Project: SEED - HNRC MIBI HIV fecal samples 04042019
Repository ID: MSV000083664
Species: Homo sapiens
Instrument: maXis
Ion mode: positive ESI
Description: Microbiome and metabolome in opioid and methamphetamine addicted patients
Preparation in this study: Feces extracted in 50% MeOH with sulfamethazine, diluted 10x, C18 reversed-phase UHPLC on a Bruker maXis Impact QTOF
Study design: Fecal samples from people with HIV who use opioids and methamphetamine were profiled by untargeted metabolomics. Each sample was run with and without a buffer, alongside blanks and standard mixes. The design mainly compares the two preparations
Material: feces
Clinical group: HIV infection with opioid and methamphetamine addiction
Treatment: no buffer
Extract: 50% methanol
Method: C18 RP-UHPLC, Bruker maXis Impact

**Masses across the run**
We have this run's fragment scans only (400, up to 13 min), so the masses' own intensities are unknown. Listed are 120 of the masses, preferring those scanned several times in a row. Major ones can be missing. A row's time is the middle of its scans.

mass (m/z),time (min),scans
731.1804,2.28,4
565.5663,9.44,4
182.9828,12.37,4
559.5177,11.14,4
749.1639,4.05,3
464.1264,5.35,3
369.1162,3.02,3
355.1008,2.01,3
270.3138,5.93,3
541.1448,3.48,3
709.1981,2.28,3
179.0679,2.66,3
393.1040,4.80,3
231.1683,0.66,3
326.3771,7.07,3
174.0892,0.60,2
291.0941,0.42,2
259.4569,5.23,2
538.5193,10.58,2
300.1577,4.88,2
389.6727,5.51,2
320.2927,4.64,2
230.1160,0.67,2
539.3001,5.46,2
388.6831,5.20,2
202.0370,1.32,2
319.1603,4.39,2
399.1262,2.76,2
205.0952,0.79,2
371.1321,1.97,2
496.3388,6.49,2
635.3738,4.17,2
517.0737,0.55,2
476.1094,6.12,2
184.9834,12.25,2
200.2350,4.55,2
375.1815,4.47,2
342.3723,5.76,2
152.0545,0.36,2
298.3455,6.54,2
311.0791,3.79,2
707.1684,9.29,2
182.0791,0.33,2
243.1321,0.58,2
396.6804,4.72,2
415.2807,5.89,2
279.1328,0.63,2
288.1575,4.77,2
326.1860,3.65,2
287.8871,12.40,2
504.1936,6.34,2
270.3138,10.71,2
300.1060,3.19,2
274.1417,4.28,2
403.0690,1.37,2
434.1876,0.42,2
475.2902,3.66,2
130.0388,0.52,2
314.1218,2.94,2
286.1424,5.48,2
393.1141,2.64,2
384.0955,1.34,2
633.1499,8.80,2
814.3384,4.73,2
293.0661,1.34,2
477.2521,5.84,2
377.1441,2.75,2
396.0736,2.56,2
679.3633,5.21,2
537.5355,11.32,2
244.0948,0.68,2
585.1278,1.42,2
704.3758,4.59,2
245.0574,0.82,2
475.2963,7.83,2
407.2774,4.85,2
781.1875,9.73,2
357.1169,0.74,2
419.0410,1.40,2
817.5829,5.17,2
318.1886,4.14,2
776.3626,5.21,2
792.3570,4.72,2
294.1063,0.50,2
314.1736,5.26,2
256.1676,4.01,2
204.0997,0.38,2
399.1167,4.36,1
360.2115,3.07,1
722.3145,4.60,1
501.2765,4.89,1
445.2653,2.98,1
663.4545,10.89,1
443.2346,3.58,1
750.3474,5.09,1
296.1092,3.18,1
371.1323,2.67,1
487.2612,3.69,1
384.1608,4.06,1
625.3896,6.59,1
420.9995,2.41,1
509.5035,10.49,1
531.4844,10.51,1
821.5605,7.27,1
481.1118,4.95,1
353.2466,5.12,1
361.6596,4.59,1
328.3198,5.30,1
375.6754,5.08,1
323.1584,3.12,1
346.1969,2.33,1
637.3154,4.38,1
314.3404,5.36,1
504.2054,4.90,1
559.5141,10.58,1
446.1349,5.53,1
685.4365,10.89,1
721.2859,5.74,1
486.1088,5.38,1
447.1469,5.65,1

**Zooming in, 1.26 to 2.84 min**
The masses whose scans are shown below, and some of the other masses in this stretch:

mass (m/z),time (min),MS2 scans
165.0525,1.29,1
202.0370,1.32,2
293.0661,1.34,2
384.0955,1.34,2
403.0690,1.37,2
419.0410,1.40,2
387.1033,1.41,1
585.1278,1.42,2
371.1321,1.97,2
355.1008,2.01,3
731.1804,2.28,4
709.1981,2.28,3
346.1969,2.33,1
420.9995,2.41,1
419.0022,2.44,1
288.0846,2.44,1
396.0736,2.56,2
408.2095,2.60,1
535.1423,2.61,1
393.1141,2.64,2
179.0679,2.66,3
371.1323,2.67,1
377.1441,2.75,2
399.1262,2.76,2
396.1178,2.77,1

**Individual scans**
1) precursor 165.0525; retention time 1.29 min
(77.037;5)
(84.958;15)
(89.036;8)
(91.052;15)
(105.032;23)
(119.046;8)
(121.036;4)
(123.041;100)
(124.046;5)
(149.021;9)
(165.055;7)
Mass differences fit C2H2O to 123.041, C2H2O3 to 91.052.

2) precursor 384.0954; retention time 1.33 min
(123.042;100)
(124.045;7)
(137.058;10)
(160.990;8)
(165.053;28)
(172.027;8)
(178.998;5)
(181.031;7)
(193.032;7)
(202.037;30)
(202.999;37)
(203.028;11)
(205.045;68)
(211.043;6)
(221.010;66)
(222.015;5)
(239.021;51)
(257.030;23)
No confident match or formula.

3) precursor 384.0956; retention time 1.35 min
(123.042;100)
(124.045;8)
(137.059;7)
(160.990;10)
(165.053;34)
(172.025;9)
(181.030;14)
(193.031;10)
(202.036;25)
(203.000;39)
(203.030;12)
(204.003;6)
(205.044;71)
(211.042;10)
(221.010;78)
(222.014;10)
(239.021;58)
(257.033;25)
Unassigned.

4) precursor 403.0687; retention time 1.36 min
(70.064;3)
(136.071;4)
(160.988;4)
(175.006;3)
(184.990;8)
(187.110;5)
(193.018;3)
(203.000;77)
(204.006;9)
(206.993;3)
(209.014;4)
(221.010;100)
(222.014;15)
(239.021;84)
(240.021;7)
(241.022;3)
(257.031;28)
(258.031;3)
Candidate ion formulas, none certain: C17H15N4O6S+ 0.16.

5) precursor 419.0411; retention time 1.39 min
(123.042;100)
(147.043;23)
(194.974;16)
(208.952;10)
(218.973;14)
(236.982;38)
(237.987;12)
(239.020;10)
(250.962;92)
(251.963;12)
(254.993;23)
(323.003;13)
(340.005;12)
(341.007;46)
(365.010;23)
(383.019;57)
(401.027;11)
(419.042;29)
Mass differences fit H2O to 401.027, 2 H2O to 383.019.

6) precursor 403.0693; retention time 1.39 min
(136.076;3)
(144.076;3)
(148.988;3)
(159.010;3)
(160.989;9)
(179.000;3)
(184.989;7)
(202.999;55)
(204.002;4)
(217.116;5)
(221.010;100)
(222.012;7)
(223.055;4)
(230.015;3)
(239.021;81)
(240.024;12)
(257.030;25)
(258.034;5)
Candidate ion formulas, none certain: C17H15N4O6S+ 0.17.

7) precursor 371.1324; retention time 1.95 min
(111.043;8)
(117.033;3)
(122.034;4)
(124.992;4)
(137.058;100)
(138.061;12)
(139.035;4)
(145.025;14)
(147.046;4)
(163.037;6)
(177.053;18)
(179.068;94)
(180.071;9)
C17H23O9+; most likely C17H22O9 as [M+H]+. No structure assigned. (p = 0.95). Class: Organooxygen compounds.
Peak formulas, by exact mass:
111.043 C6H7O2+
137.058 C8H9O2+
163.037 C9H7O3+
177.053 C10H9O3+
179.068 C10H11O3+

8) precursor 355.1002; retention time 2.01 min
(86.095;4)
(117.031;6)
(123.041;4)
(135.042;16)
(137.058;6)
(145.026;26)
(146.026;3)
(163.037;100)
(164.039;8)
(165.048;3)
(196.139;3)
[M+H]+, C16H18O9, O=C(C=Cc1ccc(O)c(O)c1)OC1CC(O)(C(=O)O)CC(O)C1O, Chlorogenic Acid [level 2] The spectrum does not separate it from Cryptochlorogenic acid (O=C(C=Cc1ccc(O)c(O)c1)OC1C(O)CC(O)(C(=O)O)CC1O). Compound class: Organic oxygen compounds > Organooxygen compounds.
Peak formulas, by exact mass:
135.042 C8H7O2+
145.026 C9H5O2+
163.037 C9H7O3+

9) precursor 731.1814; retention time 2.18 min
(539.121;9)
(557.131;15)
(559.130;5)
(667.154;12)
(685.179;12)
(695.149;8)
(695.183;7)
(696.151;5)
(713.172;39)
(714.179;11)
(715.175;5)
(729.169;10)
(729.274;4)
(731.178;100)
Tentative composition C32H36NaO18+. Another ion of the same compound would help confirm this.

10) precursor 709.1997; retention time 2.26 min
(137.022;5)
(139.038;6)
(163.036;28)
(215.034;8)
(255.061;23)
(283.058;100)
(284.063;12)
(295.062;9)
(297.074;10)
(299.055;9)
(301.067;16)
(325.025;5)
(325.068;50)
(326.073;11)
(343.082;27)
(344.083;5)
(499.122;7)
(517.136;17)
C32H37O18+; most likely C32H36O18 as [M+H]+. No structure assigned. (p = 0.82).
Peak formulas, by exact mass:
137.022 C7H5O3+
139.038 C7H7O3+
163.036 C9H7O3+
255.061 C15H11O4+
283.058 C16H11O5+
295.062 C10H15O10+
297.074 C17H13O5+
299.055 C9H15O11+
301.067 C16H13O6+
325.068 C18H13O6+
343.082 C11H19O12+
517.136 C18H29O17+

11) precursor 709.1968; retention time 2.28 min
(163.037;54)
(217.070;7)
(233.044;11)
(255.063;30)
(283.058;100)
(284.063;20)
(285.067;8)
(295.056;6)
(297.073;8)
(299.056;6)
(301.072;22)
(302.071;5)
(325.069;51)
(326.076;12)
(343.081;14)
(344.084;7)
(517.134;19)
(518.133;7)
C32H37O18+; most likely C32H36O18 as [M+H]+. No structure assigned. (p = 0.83).
Peak formulas, by exact mass:
163.037 C9H7O3+
217.070 C9H13O6+
255.063 C15H11O4+
283.058 C16H11O5+
295.056 C17H11O5+
297.073 C17H13O5+
299.056 C9H15O11+
301.072 C9H17O11+
325.069 C18H13O6+
517.134 C18H29O17+

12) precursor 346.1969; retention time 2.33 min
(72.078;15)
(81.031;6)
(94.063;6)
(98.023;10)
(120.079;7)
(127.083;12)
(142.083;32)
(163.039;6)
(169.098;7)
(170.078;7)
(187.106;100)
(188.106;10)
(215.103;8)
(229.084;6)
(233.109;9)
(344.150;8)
[M+H]+ of C15H27N3O6; a weak lead is Asp-Val-Leu, CC(C)CC(NC(=O)C(NC(=O)C(N)CC(=O)O)C(C)C)C(=O)O or something close to it. (p = 0.50). Class: Polypeptides.
Peak formulas, by exact mass:
94.063 C6H8N+
98.023 C4H4NO2+
120.079 C8H10N+
163.039 C9H7O3+
187.106 C8H15N2O3+
233.109 C9H17N2O5+
Possible structures for C15H27N3O6 [M+H]+ (probability):
Asp-Val-Leu, CC(C)CC(NC(=O)C(NC(=O)C(N)CC(=O)O)C(C)C)C(=O)O (17%)
Asp-Val-Ile, CCC(C)C(NC(=O)C(NC(=O)C(N)CC(=O)O)C(C)C)C(=O)O (8%)
not listed (75%)

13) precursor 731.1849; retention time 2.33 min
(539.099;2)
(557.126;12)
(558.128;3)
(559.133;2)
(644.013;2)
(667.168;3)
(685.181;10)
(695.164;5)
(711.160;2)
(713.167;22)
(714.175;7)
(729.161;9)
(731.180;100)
Appears at about the same time as scan 10, and the two masses fit one molecule, C32H36O18, as [M+H]+ there and [M+Na]+ here. Going by this scan only: Candidate ion formulas, none certain: C43H32NaO10+ 0.19. Mass differences fit H2O to 713.167, CH2O2 + H2O to 667.168.

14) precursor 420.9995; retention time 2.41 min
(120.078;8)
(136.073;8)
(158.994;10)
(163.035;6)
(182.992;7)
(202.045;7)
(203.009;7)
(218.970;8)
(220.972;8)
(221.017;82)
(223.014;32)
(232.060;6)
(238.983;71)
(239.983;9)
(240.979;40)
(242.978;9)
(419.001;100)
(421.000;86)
[M+Na]+ of C12H19Cl3O8; a weak lead is Sucralose, OCC1OC(OC2(CCl)OC(CCl)C(O)C2O)C(O)C(O)C1Cl or something close to it. What was isolated is the M+2 isotope of that ion. (p = 0.55)

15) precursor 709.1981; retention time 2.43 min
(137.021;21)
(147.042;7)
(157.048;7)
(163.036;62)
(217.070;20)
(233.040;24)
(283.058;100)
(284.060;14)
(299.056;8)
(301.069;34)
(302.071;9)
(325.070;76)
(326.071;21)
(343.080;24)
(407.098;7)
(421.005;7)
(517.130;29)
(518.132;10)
C32H37O18+; most likely C32H36O18 as [M+H]+. No structure assigned. (p = 0.83).
Peak formulas, by exact mass:
137.021 C7H5O3+
147.042 C9H7O2+
157.048 C7H9O4+
217.070 C9H13O6+
283.058 C16H11O5+
299.056 C9H15O11+
301.069 C16H13O6+
343.080 C18H15O7+
407.098 C12H23O15+
517.130 C25H25O12+

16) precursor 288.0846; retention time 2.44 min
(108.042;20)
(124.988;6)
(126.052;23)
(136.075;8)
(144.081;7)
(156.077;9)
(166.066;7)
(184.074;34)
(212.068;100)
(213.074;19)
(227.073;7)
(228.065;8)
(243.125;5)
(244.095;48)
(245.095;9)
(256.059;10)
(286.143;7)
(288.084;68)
Mass differences fit CO2 to 244.095.

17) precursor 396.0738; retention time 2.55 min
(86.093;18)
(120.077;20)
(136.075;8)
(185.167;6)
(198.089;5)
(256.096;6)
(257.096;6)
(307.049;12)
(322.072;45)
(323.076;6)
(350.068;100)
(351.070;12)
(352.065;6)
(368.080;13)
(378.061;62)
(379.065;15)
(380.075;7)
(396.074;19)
Candidate ion formulas, none certain: C18H16FKN3O4+ 0.09. Mass differences fit H2O to 378.061, CH2O2 to 350.068, C2H2O3 to 322.072.

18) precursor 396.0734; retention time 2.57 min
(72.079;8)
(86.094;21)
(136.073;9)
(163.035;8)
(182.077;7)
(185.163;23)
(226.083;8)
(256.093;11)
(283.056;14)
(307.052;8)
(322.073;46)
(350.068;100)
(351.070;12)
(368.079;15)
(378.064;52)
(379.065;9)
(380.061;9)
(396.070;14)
Candidate ion formulas, none certain: C16H16FN3O6P+ 0.13. Mass differences fit CH2O2 to 350.068, C2H2O3 to 322.073. Fragments with one fitting formula: 86.094 C5H12N+, 72.079 C4H10N+.

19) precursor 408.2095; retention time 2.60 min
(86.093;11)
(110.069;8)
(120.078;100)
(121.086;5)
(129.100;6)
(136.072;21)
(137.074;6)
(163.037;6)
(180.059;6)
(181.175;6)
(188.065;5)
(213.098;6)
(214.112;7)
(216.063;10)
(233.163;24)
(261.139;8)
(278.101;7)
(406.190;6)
C20H30N3O6+; most likely C20H29N3O6 as [M+H]+. No structure assigned. (p = 0.72).
Peak formulas, by exact mass:
110.069 C5H8N3+
120.078 C8H10N+
121.086 C5H13O3+
129.100 C6H13N2O+
163.037 C9H7O3+
180.059 C4H10N3O5+
188.065 C6H10N3O4+
216.063 C12H10NO3+
233.163 C14H21N2O+
278.101 C14H16NO5+
Possible structures for C20H29N3O6 [M+H]+ (probability):
Phe-Glu-Ile, CCC(C)C(NC(=O)C(CCC(=O)O)NC(=O)C(N)Cc1ccccc1)C(=O)O (13%)
Phe-Ile-Glu, CCC(C)C(NC(=O)C(N)Cc1ccccc1)C(=O)NC(CCC(=O)O)C(=O)O (7%)
Phe-Glu-Leu, CC(C)CC(NC(=O)C(CCC(=O)O)NC(=O)C(N)Cc1ccccc1)C(=O)O (6%)
Phe-Leu-Glu, CC(C)CC(NC(=O)C(N)Cc1ccccc1)C(=O)NC(CCC(=O)O)C(=O)O (5%)
not listed (69%)

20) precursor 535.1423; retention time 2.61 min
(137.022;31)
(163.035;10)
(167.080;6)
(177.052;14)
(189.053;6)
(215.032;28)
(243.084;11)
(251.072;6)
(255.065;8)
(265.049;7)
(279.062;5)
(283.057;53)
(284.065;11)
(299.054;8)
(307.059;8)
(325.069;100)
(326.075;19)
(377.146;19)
Tentative composition C25H27O13+. (p = 0.73).
Peak formulas, by exact mass:
137.022 C7H5O3+
177.052 C10H9O3+
189.053 C11H9O3+
215.032 C12H7O4+
243.084 C11H15O6+
251.072 C9H15O8+
255.065 C15H11O4+
279.062 C17H11O4+
283.057 C16H11O5+
299.054 C16H11O6+
307.059 C18H11O5+
325.069 C18H13O6+

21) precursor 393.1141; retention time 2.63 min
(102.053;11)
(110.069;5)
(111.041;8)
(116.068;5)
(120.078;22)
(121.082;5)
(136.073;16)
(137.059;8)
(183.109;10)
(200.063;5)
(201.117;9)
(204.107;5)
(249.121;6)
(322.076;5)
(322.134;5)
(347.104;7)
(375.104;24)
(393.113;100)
C17H22NaO9+; most likely C17H22O9 as [M+Na]+. No structure assigned. (p = 0.89). Class: Organooxygen compounds. Another ion of the same compound would help confirm this.
Peak formulas, by exact mass:
111.041 C4H8NaO2+
137.059 C8H9O2+
347.104 C16H20NaO7+ (CH2O2 lost)
375.104 C17H20NaO8+ (H2O lost)
393.113 C17H22NaO9+ (precursor)

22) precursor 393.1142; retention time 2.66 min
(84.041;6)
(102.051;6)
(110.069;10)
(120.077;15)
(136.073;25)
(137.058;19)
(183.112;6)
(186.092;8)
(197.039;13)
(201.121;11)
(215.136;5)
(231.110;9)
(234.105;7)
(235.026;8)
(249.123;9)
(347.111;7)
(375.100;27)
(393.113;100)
C17H22NaO9+; most likely C17H22O9 as [M+Na]+. No structure assigned. (p = 0.89). Class: Organooxygen compounds. Another ion of the same compound would help confirm this.
Peak formulas, by exact mass:
137.058 C8H9O2+
197.039 C7H10NaO5+
201.121 C12H18NaO+
375.100 C17H20NaO8+ (H2O lost)
393.113 C17H22NaO9+ (precursor)

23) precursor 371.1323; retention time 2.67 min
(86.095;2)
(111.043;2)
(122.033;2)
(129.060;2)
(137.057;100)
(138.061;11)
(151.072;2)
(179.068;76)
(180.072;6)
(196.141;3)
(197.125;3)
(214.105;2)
Elutes with scan 21, and together they fit one molecule, C17H22O9, as [M+Na]+ there and [M+H]+ here. The ion is then C17H23O9+.
Peak formulas, by exact mass:
137.057 C8H9O2+
179.068 C10H11O3+

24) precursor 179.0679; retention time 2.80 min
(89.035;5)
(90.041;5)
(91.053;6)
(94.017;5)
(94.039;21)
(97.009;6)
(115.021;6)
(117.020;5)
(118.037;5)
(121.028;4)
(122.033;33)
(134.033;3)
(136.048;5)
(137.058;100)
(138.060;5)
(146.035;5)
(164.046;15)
Mass differences fit C2H2O to 137.058. Fragments with one fitting formula: 91.053 C7H7+.

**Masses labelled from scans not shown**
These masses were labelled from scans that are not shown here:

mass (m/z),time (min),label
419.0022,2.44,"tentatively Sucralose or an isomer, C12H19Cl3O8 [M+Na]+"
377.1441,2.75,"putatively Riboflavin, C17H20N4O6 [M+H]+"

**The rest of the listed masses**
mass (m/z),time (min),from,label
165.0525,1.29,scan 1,no label
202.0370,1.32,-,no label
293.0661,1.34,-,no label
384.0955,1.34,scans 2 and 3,no label
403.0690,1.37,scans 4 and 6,no label
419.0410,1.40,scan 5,no label
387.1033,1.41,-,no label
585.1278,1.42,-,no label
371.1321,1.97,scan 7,probably C17H22O9 [M+H]+
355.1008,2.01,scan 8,"putatively Chlorogenic Acid or an isomer, C16H18O9 [M+H]+"
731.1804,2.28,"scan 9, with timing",probably [M+Na]+ of the molecule that gives 709.1981 (C32H36O18)
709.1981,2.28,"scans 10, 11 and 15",probably C32H36O18 [M+H]+
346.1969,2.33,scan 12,"tentatively Asp-Val-Leu or an isomer, C15H27N3O6 [M+H]+"
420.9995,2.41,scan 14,perhaps an isotope peak of C12H19Cl3NaO8+
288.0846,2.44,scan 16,no label
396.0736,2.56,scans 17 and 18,no label
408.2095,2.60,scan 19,probably C20H29N3O6 [M+H]+
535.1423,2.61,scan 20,tentatively C25H27O13+
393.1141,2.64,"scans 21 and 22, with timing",probably [M+Na]+ of the molecule that gives 371.1323 (C17H22O9)
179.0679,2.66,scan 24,no label
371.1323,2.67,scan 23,probably C17H22O9 [M+H]+
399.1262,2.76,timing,probably [M+Na]+ of the molecule that gives 377.1441 (putatively Riboflavin)
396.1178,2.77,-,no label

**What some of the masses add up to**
- At 2.28 min, 2 masses probably come from one molecule, C32H36O18: 709.1981 [M+H]+ and 731.1804 [M+Na]+.
- At 2.67 min, 2 masses probably come from one molecule, C17H22O9: 371.1323 [M+H]+ and 393.1141 [M+Na]+.
- At 2.75 min, 2 masses probably come from one molecule, putatively Riboflavin (C17H20N4O6): 377.1441 [M+H]+ and 399.1262 [M+Na]+.